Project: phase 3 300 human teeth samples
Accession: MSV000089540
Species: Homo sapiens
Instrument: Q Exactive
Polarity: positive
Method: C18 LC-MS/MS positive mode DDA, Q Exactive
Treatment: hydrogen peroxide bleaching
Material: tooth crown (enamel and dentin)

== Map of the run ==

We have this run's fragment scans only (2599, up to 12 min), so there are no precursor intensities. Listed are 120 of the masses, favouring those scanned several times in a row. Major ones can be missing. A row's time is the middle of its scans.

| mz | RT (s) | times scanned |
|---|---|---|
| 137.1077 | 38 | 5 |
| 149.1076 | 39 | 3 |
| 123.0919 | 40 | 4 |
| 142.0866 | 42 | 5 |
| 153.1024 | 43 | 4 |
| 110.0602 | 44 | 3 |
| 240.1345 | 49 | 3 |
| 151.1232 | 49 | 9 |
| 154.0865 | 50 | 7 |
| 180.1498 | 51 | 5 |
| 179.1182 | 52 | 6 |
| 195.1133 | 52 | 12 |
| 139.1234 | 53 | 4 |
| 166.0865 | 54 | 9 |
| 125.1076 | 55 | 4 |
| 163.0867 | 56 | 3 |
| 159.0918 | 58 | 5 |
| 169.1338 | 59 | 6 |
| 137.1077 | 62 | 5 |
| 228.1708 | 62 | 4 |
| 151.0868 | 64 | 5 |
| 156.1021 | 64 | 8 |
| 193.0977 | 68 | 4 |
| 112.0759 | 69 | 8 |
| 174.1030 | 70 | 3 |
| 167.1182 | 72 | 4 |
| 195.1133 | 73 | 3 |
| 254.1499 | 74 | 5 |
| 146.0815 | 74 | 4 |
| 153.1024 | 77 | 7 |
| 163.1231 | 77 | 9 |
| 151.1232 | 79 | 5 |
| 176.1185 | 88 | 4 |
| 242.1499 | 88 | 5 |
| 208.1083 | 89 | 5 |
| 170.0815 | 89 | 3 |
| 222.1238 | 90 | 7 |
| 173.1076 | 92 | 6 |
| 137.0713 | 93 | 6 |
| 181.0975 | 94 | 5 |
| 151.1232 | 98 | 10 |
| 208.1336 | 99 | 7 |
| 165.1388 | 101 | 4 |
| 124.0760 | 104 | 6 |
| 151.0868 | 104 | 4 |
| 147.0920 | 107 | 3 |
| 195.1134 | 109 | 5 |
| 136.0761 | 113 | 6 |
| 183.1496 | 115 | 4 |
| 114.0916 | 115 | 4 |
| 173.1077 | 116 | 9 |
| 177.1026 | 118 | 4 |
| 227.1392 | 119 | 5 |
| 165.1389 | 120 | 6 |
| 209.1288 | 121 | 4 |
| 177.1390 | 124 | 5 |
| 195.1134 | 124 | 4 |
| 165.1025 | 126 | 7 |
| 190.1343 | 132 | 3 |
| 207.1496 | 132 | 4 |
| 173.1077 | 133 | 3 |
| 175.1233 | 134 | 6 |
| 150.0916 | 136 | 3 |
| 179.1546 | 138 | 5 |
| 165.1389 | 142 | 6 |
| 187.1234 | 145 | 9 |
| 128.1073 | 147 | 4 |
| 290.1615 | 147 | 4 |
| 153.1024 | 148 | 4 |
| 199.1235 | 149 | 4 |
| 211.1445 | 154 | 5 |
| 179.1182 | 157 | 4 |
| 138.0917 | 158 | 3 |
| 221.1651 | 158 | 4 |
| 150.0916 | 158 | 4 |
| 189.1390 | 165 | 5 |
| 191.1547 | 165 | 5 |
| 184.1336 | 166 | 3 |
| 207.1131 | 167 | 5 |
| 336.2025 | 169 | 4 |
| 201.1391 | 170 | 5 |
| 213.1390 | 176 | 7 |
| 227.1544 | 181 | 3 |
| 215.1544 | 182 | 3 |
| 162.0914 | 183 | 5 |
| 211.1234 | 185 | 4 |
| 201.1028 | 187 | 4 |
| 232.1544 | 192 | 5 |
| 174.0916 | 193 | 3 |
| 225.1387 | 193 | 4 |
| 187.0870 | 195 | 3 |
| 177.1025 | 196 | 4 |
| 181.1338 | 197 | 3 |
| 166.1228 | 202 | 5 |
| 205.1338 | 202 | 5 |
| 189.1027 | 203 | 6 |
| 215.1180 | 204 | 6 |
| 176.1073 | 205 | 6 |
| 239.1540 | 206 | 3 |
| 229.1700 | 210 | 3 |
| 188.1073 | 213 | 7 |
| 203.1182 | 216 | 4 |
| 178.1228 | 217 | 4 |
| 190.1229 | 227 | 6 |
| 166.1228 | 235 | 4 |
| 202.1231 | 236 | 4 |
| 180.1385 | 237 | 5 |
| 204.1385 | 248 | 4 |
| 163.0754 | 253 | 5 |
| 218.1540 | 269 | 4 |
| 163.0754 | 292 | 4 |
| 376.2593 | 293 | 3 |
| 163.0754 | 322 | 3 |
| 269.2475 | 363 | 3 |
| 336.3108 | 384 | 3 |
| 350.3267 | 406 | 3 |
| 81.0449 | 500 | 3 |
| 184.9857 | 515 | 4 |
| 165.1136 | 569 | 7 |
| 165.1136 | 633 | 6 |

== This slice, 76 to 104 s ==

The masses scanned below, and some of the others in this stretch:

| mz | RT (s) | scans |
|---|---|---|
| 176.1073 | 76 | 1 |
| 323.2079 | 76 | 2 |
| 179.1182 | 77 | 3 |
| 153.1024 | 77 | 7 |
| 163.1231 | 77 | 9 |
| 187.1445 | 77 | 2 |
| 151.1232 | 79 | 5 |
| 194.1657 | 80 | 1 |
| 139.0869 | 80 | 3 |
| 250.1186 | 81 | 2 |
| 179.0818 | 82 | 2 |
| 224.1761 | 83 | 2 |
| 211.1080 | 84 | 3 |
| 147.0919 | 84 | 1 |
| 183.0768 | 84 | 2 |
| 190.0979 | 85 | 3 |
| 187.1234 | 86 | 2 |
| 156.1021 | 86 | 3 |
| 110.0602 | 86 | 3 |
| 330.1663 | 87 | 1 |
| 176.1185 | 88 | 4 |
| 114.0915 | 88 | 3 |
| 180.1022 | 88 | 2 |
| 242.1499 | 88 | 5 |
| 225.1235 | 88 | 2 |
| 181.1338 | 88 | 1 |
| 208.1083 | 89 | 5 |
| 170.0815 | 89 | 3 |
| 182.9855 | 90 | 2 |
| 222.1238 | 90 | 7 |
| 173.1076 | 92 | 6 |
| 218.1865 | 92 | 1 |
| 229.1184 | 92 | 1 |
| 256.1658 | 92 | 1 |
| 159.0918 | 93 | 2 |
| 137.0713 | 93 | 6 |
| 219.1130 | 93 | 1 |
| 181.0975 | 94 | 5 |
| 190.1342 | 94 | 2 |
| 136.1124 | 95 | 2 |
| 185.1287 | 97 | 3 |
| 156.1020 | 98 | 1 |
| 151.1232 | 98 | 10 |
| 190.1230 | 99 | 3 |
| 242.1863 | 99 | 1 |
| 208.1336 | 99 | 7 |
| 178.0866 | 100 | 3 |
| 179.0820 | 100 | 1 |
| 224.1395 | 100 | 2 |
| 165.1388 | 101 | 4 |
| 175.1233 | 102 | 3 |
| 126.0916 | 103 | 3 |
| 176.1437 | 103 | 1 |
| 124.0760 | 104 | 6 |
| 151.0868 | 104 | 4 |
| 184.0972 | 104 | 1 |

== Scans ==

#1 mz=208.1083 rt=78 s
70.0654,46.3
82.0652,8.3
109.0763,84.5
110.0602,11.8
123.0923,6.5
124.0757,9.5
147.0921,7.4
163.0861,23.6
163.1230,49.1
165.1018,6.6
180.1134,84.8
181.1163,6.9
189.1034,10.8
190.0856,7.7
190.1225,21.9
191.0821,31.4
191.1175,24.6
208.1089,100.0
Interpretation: The ion is C10H14N3O2+. Confidence 0.97.
Annotated peaks:
70.0654 C4H8N+
82.0652 C5H8N+
109.0763 C6H9N2+
110.0602 C6H8NO+
123.0923 C7H11N2+
124.0757 C7H10NO+
147.0921 C9H11N2+
163.0861 C9H11N2O+
165.1018 C9H13N2O+
180.1134 C9H14N3O+
191.0821 C10H11N2O2+
208.1089 C10H14N3O2+ (precursor)

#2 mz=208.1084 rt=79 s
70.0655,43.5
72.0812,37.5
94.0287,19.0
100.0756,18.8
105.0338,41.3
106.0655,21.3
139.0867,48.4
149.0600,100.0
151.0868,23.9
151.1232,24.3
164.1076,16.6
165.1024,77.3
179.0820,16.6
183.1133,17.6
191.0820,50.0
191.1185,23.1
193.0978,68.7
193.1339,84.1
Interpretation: Best ion formula, uncertain: C10H14N3O2+. Confidence 0.72.
Annotated peaks:
70.0655 C4H8N+
72.0812 C4H10N+
94.0287 C5H4NO+
100.0756 C5H10NO+
105.0338 C7H5O+
106.0655 C7H8N+
139.0867 C7H11N2O+
149.0600 C9H9O2+
151.0868 C8H11N2O+
165.1024 C9H13N2O+
179.0820 C9H11N2O2+
191.0820 C10H11N2O2+

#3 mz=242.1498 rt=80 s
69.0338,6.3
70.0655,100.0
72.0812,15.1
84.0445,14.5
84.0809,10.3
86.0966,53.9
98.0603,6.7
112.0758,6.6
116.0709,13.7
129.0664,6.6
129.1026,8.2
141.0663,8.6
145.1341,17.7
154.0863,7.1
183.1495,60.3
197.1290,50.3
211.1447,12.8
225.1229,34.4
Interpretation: The ion is C11H20N3O3+. Confidence 0.98.
Possible structures for C11H19N3O3 [M+H]+ (probability):
CC(C)CC1NC(=O)C(CCC(N)=O)NC1=O: 0.12
none of these: 0.88
Annotated peaks:
69.0338 C4H5O+
70.0655 C4H8N+
72.0812 C4H10N+
84.0445 C4H6NO+
84.0809 C5H10N+
86.0966 C5H12N+
98.0603 C5H8NO+
112.0758 C6H10NO+
116.0709 C5H10NO2+
129.0664 C5H9N2O2+
129.1026 C6H13N2O+
141.0663 C6H9N2O2+
145.1341 C7H17N2O+
154.0863 C8H12NO2+
183.1495 C10H19N2O+
197.1290 C10H17N2O2+
225.1229 C11H17N2O3+

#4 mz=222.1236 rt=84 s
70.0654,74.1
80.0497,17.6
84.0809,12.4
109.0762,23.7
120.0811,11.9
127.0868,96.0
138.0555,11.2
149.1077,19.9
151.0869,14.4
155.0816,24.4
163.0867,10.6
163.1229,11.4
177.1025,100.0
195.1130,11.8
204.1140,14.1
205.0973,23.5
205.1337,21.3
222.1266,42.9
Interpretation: The ion is C11H16N3O2+. Confidence 0.97.
Annotated peaks:
70.0654 C4H8N+
80.0497 C5H6N+
84.0809 C5H10N+
109.0762 C6H9N2+
120.0811 C8H10N+
127.0868 C6H11N2O+
138.0555 C7H8NO2+
149.1077 C9H13N2+
151.0869 C8H11N2O+
155.0816 C7H11N2O2+
163.0867 C9H11N2O+
163.1229 C10H15N2+
177.1025 C10H13N2O+
195.1130 C10H15N2O2+
204.1140 C11H14N3O+
205.0973 C11H13N2O2+
222.1266 C11H16N3O2+ (precursor)

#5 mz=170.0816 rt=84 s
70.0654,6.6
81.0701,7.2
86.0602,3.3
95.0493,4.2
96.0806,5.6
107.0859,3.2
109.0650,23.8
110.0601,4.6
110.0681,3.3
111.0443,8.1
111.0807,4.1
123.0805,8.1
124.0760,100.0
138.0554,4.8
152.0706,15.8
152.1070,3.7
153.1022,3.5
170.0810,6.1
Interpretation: The ion is C8H12NO3+. Confidence 1.00.
Annotated peaks:
70.0654 C4H8N+
81.0701 C6H9+
95.0493 C6H7O+
96.0806 C6H10N+
109.0650 C7H9O+
110.0601 C6H8NO+
111.0443 C6H7O2+
111.0807 C7H11O+
124.0760 C7H10NO+
138.0554 C7H8NO2+
152.0706 C8H10NO2+
170.0810 C8H12NO3+ (precursor)

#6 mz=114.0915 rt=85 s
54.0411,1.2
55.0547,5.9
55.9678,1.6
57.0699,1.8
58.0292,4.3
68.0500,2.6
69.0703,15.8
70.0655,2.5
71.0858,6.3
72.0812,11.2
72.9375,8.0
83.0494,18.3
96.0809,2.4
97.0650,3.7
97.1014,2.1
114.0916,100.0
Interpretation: The ion is C6H12NO+. Confidence 1.00.
Annotated peaks:
55.0547 C4H7+
57.0699 C4H9+
58.0292 C2H4NO+
68.0500 C4H6N+
69.0703 C5H9+
70.0655 C4H8N+
71.0858 C5H11+
72.0812 C4H10N+
83.0494 C5H7O+
96.0809 C6H10N+
97.0650 C6H9O+
114.0916 C6H12NO+ (precursor)

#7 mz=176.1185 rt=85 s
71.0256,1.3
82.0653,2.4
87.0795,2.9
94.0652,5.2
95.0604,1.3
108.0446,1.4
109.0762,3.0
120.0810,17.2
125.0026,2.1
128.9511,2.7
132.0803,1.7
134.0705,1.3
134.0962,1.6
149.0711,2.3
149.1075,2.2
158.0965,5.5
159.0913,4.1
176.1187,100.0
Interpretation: The ion is C10H14N3+. Confidence 0.99.
Annotated peaks:
82.0653 C5H8N+
94.0652 C6H8N+
95.0604 C5H7N2+
109.0762 C6H9N2+
120.0810 C8H10N+
132.0803 C9H10N+
134.0962 C9H12N+
149.1075 C9H13N2+
159.0913 C10H11N2+
176.1187 C10H14N3+ (precursor)

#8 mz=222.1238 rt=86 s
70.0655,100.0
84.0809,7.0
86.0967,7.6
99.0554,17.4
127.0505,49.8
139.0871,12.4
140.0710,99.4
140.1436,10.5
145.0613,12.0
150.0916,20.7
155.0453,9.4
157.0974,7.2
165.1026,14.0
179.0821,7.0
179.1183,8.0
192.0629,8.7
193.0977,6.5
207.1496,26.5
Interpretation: Best ion formula, uncertain: C11H16N3O2+. Confidence 0.88.
Annotated peaks:
70.0655 C4H8N+
84.0809 C5H10N+
86.0967 C5H12N+
99.0554 C4H7N2O+
127.0505 C5H7N2O2+
139.0871 C7H11N2O+
140.0710 C7H10NO2+
150.0916 C9H12NO+
157.0974 C7H13N2O2+
165.1026 C9H13N2O+
179.0821 C9H11N2O2+
179.1183 C10H15N2O+
193.0977 C10H13N2O2+

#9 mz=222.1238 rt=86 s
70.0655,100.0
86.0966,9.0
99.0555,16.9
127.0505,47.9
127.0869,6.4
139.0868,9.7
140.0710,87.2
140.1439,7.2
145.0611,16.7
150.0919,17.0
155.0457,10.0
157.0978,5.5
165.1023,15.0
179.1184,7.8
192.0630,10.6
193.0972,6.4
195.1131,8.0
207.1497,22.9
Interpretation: Best ion formula, uncertain: C11H16N3O2+. Confidence 0.88.
Annotated peaks:
70.0655 C4H8N+
86.0966 C5H12N+
99.0555 C4H7N2O+
127.0505 C5H7N2O2+
127.0869 C6H11N2O+
139.0868 C7H11N2O+
140.0710 C7H10NO2+
150.0919 C9H12NO+
157.0978 C7H13N2O2+
165.1023 C9H13N2O+
179.1184 C10H15N2O+
193.0972 C10H13N2O2+
195.1131 C10H15N2O2+

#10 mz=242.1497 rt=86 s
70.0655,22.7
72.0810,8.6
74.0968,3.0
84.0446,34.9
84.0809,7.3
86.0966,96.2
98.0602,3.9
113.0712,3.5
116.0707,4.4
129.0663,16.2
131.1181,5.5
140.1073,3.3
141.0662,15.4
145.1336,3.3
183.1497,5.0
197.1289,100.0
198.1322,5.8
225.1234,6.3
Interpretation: C11H20N3O3+; most likely C11H19N3O3 as [M+H]+. No structure assigned. Confidence 0.73. Class: Carboxylic acids and derivatives.
Possible structures for C11H19N3O3 [M+H]+ (probability):
CC(C)CC1NC(=O)C(CCC(N)=O)NC1=O: 0.50
CC(C)CC(NC(=O)C1CCC(=O)N1)C(N)=O: 0.14
none of these: 0.36
Annotated peaks:
70.0655 C4H8N+
72.0810 C4H10N+
84.0446 C4H6NO+
84.0809 C5H10N+
86.0966 C5H12N+
116.0707 C5H10NO2+
129.0663 C5H9N2O2+
131.1181 C6H15N2O+
141.0662 C6H9N2O2+
183.1497 C10H19N2O+
197.1289 C10H17N2O2+
225.1234 C11H17N2O3+

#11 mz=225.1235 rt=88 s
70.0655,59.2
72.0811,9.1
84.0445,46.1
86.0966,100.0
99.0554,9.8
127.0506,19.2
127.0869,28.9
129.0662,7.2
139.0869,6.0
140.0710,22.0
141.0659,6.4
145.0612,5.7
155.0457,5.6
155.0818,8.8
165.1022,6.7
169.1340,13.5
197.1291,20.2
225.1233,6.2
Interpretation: Elutes with scan 10, and the two masses fit one molecule, C11H19N3O3, as [M+H]+ there and [M+H-NH3]+ here. That would make the ion C11H17N2O3+.
Annotated peaks:
70.0655 C4H8N+
72.0811 C4H10N+
84.0445 C4H6NO+
86.0966 C5H12N+
99.0554 C4H7N2O+
127.0506 C5H7N2O2+
127.0869 C6H11N2O+
129.0662 C5H9N2O2+
139.0869 C7H11N2O+
140.0710 C7H10NO2+
141.0659 C6H9N2O2+
145.0612 C5H9N2O3+
155.0457 C6H7N2O3+
155.0818 C7H11N2O2+
165.1022 C9H13N2O+
169.1340 C9H17N2O+
197.1291 C10H17N2O2+
225.1233 C11H17N2O3+ (precursor)

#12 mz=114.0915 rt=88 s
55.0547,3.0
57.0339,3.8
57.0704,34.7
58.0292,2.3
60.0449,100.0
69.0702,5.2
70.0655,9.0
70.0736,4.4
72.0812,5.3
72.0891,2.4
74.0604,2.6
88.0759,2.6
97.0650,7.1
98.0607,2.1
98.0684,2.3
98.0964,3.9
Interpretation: The ion is C6H12NO+. Confidence 1.00.
Annotated peaks:
57.0704 C4H9+
60.0449 C2H6NO+
69.0702 C5H9+
70.0655 C4H8N+
72.0812 C4H10N+
97.0650 C6H9O+

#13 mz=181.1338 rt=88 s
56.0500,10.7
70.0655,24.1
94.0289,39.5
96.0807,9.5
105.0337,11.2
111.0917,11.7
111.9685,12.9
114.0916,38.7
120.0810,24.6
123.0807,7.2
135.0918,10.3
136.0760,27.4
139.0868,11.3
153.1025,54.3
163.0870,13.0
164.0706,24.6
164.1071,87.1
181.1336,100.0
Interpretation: C10H17N2O+; most likely C10H16N2O as [M+H]+. No structure assigned. Confidence 0.71.
Annotated peaks:
56.0500 C3H6N+
70.0655 C4H8N+
94.0289 C5H4NO+
96.0807 C6H10N+
111.0917 C6H11N2+
114.0916 C6H12NO+
120.0810 C8H10N+
123.0807 C8H11O+
135.0918 C8H11N2+
136.0760 C8H10NO+
139.0868 C7H11N2O+
153.1025 C8H13N2O+
164.1071 C10H14NO+
181.1336 C10H17N2O+ (precursor)

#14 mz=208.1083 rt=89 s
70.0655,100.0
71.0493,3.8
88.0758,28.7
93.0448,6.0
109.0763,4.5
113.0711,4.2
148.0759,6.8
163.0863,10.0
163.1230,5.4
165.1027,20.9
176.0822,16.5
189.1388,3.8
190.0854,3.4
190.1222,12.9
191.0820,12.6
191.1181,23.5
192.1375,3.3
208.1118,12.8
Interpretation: Best ion formula, uncertain: C10H14N3O2+. Confidence 0.88.
Annotated peaks:
70.0655 C4H8N+
88.0758 C4H10NO+
93.0448 C5H5N2+
109.0763 C6H9N2+
113.0711 C5H9N2O+
148.0759 C9H10NO+
163.0863 C9H11N2O+
165.1027 C9H13N2O+
176.0822 C9H10N3O+
191.0820 C10H11N2O2+

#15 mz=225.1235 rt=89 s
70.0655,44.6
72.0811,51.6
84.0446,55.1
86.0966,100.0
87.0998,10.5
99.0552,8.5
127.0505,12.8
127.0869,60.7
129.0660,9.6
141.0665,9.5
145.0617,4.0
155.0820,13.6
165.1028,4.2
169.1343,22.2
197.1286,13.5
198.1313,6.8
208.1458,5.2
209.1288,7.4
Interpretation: Comes out with scan 10, and the two masses fit one molecule, C11H19N3O3, as [M+H]+ there and [M+H-NH3]+ here. That would make the ion C11H17N2O3+.
Annotated peaks:
70.0655 C4H8N+
72.0811 C4H10N+
84.0446 C4H6NO+
86.0966 C5H12N+
99.0552 C4H7N2O+
127.0505 C5H7N2O2+
127.0869 C6H11N2O+
129.0660 C5H9N2O2+
141.0665 C6H9N2O2+
155.0820 C7H11N2O2+
165.1028 C9H13N2O+
169.1343 C9H17N2O+
197.1286 C10H17N2O2+

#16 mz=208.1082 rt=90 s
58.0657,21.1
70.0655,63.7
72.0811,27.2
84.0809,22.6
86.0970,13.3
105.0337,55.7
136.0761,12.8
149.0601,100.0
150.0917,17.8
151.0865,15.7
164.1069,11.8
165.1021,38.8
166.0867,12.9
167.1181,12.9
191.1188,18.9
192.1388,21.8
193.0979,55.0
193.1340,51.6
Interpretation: The ion is C10H14N3O2+. A better scan would help confirm this. Confidence 0.97.
Annotated peaks:
58.0657 C3H8N+
70.0655 C4H8N+
72.0811 C4H10N+
84.0809 C5H10N+
105.0337 C7H5O+
136.0761 C8H10NO+
149.0601 C9H9O2+
150.0917 C9H12NO+
151.0865 C8H11N2O+
165.1021 C9H13N2O+
166.0867 C9H12NO2+

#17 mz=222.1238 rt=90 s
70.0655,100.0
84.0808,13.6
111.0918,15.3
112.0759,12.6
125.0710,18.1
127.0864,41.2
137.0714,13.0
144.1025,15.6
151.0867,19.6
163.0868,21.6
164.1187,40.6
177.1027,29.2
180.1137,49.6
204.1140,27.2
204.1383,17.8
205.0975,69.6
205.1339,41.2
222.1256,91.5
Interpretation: The ion is C11H16N3O2+. Confidence 0.95.
Annotated peaks:
70.0655 C4H8N+
84.0808 C5H10N+
111.0918 C6H11N2+
112.0759 C6H10NO+
125.0710 C6H9N2O+
127.0864 C6H11N2O+
137.0714 C7H9N2O+
144.1025 C7H14NO2+
151.0867 C8H11N2O+
163.0868 C9H11N2O+
164.1187 C9H14N3+
177.1027 C10H13N2O+
180.1137 C9H14N3O+
204.1140 C11H14N3O+
205.0975 C11H13N2O2+
222.1256 C11H16N3O2+ (precursor)

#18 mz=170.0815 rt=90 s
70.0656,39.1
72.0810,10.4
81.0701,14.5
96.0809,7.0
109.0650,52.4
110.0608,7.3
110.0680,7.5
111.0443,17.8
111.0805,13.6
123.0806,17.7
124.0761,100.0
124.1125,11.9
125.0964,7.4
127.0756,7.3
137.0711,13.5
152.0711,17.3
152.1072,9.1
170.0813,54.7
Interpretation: C8H12NO3+; most likely C8H11NO3 as [M+H]+. No structure assigned. Confidence 0.89.
Annotated peaks:
70.0656 C4H8N+
72.0810 C4H10N+
81.0701 C6H9+
96.0809 C6H10N+
109.0650 C7H9O+
110.0608 C6H8NO+
111.0443 C6H7O2+
111.0805 C7H11O+
124.0761 C7H10NO+
127.0756 C7H11O2+
152.0711 C8H10NO2+
170.0813 C8H12NO3+ (precursor)

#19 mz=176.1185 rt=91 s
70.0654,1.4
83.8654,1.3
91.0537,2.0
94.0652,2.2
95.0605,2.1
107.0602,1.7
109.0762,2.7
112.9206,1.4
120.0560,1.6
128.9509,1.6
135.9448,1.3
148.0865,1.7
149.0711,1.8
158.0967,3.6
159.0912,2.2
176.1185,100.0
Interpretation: Best ion formula, uncertain: C10H14N3+. Confidence 0.67.
Possible structures for C10H13N3 [M+H]+ (probability):
2,7,13-triazatricyclo[7.4.0.03,7]trideca-1(9),10,12-triene, c1cnc2c(c1)CN1CCCC1N2: 0.17
2,4-dimethyl-3H-cyclohepta[d]imidazol-4-amine, Cc1nc2c([nH]1)C(C)(N)C=CC=C2: 0.06
6-cyclobutyl-5,7-dihydropyrrolo[3,4-d]pyrimidine, c1ncc2c(n1)CN(C1CCC1)C2: 0.05
none of these: 0.72
Annotated peaks:
70.0654 C4H8N+
91.0537 C7H7+
94.0652 C6H8N+
95.0605 C5H7N2+
107.0602 C6H7N2+
109.0762 C6H9N2+
120.0560 C6H6N3+
148.0865 C8H10N3+
159.0912 C10H11N2+
176.1185 C10H14N3+ (precursor)

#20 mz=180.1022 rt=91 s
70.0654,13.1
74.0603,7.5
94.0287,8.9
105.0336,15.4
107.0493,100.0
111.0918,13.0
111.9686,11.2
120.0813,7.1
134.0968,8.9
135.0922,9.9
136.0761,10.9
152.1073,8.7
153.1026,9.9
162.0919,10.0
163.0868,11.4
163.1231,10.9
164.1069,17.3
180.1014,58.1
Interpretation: The ion is C10H14NO2+. Confidence 1.00.
Annotated peaks:
70.0654 C4H8N+
74.0603 C3H8NO+
94.0287 C5H4NO+
105.0336 C7H5O+
107.0493 C7H7O+
120.0813 C8H10N+
134.0968 C9H12N+
136.0761 C8H10NO+
152.1073 C9H14NO+
162.0919 C10H12NO+
180.1014 C10H14NO2+ (precursor)

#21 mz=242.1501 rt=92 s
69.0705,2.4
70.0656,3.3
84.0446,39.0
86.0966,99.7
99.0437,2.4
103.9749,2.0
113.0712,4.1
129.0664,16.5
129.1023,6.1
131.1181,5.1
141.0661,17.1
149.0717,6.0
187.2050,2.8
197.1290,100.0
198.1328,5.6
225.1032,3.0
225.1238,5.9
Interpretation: Tentatively CC(C)CC1NC(=O)C(CCC(N)=O)NC1=O or a related isomer (C11H19N3O3, [M+H]+). Confidence 0.51. Class: Carboxylic acids and derivatives.
Annotated peaks:
84.0446 C4H6NO+
86.0966 C5H12N+
113.0712 C5H9N2O+
129.0664 C5H9N2O2+
129.1023 C6H13N2O+
131.1181 C6H15N2O+
141.0661 C6H9N2O2+
149.0717 C8H9N2O+
197.1290 C10H17N2O2+
225.1238 C11H17N2O3+

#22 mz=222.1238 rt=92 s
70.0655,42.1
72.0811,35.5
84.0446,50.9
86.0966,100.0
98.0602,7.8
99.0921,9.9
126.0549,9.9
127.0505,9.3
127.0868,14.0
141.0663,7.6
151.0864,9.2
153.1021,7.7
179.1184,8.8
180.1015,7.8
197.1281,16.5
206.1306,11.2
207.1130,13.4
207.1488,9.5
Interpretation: Best ion formula, uncertain: C11H16N3O2+. A better scan would help confirm this. Confidence 0.86.
Annotated peaks:
70.0655 C4H8N+
72.0811 C4H10N+
84.0446 C4H6NO+
86.0966 C5H12N+
98.0602 C5H8NO+
99.0921 C5H11N2+
126.0549 C6H8NO2+
127.0505 C5H7N2O2+
127.0868 C6H11N2O+
141.0663 C6H9N2O2+
151.0864 C8H11N2O+
153.1021 C8H13N2O+
179.1184 C10H15N2O+
180.1015 C10H14NO2+

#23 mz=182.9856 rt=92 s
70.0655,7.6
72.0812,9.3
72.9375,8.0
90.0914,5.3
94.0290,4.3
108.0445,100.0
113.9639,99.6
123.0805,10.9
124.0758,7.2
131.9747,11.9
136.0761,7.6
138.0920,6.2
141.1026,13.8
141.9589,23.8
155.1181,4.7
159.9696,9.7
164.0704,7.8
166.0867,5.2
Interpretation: Probably not a sample metabolite as such: iron adduct ion, FeC5H7N2O2+. Confidence 0.87.

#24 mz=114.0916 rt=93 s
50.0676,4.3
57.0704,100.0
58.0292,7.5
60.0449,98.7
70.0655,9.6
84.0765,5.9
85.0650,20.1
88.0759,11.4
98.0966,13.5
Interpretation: C6H12NO+; most likely C6H11NO as [M+H]+. No structure assigned. Confidence 0.77.
Annotated peaks:
57.0704 C4H9+
58.0292 C2H4NO+
60.0449 C2H6NO+
70.0655 C4H8N+
85.0650 C5H9O+
88.0759 C4H10NO+

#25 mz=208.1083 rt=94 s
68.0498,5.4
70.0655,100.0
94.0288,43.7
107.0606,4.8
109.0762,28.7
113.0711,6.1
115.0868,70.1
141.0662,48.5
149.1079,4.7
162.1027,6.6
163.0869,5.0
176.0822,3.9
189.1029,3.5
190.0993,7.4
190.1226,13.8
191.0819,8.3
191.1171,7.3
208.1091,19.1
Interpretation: C10H14N3O2+; most likely C10H13N3O2 as [M+H]+. No structure assigned. Confidence 0.88. Class: Carboxylic acids and derivatives.
Possible structures for C10H13N3O2 [M+H]+ (probability):
N-(2-oxopiperidin-3-yl)-1H-pyrrole-2-carboxamide, O=C(NC1CCCNC1=O)c1ccc[nH]1: 0.35
1-(1H-pyrrole-2-carbonyl)pyrrolidine-2-carboxamide, NC(=O)C1CCCN1C(=O)c1ccc[nH]1: 0.07
none of these: 0.58
Annotated peaks:
68.0498 C4H6N+
70.0655 C4H8N+
94.0288 C5H4NO+
107.0606 C6H7N2+
109.0762 C6H9N2+
113.0711 C5H9N2O+
115.0868 C5H11N2O+
141.0662 C6H9N2O2+
149.1079 C9H13N2+
162.1027 C9H12N3+
163.0869 C9H11N2O+
191.0819 C10H11N2O2+
208.1091 C10H14N3O2+ (precursor)

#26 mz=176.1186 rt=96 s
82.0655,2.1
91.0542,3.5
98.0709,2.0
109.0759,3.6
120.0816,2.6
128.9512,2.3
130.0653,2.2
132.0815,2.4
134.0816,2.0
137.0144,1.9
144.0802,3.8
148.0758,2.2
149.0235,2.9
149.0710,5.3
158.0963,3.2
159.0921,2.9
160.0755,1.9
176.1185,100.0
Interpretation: The ion is C10H14N3+. A better scan would help confirm this.

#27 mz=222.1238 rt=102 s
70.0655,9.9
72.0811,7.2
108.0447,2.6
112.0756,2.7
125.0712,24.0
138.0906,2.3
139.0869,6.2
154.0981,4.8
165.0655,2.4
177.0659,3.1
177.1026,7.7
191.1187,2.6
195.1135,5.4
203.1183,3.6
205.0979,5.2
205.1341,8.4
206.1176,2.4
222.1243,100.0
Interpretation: C11H16N3O2+; most likely C11H15N3O2 as [M+H]+. No structure assigned. Confidence 0.70.
Annotated peaks:
70.0655 C4H8N+
72.0811 C4H10N+
108.0447 C6H6NO+
112.0756 C6H10NO+
125.0712 C6H9N2O+
139.0869 C7H11N2O+
154.0981 C7H12N3O+
165.0655 C8H9N2O2+
177.0659 C9H9N2O2+
177.1026 C10H13N2O+
195.1135 C10H15N2O2+
205.0979 C11H13N2O2+
222.1243 C11H16N3O2+ (precursor)

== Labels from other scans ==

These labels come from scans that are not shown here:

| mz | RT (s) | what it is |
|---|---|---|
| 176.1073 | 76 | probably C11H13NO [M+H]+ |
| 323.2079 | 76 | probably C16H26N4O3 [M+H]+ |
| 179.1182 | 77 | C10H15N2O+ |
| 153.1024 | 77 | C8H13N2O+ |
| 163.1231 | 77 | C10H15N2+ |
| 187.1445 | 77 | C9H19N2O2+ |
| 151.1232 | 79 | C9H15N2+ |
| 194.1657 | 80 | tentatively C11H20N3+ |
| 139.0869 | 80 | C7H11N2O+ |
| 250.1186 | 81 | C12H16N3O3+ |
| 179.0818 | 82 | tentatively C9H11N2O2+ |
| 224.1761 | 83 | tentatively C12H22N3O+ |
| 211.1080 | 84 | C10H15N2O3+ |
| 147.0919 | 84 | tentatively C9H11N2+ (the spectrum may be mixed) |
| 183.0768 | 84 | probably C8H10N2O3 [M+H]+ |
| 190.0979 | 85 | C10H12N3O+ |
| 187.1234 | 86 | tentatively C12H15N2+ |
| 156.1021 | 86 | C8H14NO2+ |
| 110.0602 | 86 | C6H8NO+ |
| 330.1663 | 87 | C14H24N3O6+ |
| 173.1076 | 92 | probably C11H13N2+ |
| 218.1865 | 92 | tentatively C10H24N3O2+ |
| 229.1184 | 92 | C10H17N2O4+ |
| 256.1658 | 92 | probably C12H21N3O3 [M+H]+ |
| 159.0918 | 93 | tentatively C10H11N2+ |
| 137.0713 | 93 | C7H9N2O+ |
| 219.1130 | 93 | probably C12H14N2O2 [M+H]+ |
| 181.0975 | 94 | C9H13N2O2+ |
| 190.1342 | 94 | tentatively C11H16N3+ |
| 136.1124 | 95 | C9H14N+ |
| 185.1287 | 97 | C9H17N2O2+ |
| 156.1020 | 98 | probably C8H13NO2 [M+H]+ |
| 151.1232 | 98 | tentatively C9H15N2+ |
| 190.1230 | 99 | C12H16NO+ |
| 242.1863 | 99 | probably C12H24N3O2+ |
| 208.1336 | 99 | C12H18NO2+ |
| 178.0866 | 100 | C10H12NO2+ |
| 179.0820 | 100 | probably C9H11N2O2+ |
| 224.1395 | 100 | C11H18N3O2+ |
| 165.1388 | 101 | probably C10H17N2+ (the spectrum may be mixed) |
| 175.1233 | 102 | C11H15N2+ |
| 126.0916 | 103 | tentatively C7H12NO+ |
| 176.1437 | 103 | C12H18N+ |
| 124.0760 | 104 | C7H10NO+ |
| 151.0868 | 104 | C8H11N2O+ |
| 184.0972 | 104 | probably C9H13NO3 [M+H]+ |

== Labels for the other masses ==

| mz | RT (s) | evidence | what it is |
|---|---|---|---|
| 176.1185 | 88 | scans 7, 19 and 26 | C10H14N3+ |
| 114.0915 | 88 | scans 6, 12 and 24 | probably C6H11NO [M+H]+ |
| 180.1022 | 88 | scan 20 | C10H14NO2+ |
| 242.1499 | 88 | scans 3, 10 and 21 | tentatively CC(C)CC1NC(=O)C(CCC(N)=O)NC1=O or an isomer, C11H19N3O3 [M+H]+ |
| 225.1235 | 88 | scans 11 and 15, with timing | probably [M+H-NH3]+ of the molecule that gives 242.1499 (tentatively CC(C)CC1NC(=O)C(CCC(N)=O)NC1=O or an isomer) |
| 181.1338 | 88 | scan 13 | probably C10H16N2O [M+H]+ |
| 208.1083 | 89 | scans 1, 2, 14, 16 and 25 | probably C10H13N3O2 [M+H]+ |
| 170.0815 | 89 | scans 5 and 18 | probably C8H11NO3 [M+H]+ |
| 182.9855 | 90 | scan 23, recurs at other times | probably an iron adduct ion (perhaps background, or a peak's tail) |
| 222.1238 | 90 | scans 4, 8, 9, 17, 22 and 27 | probably C11H15N3O2 [M+H]+ |

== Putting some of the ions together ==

- At 88 s, 2 masses probably come from one molecule, tentatively CC(C)CC1NC(=O)C(CCC(N)=O)NC1=O or an isomer (C11H19N3O3): 242.1499 [M+H]+ and 225.1235 [M+H-NH3]+.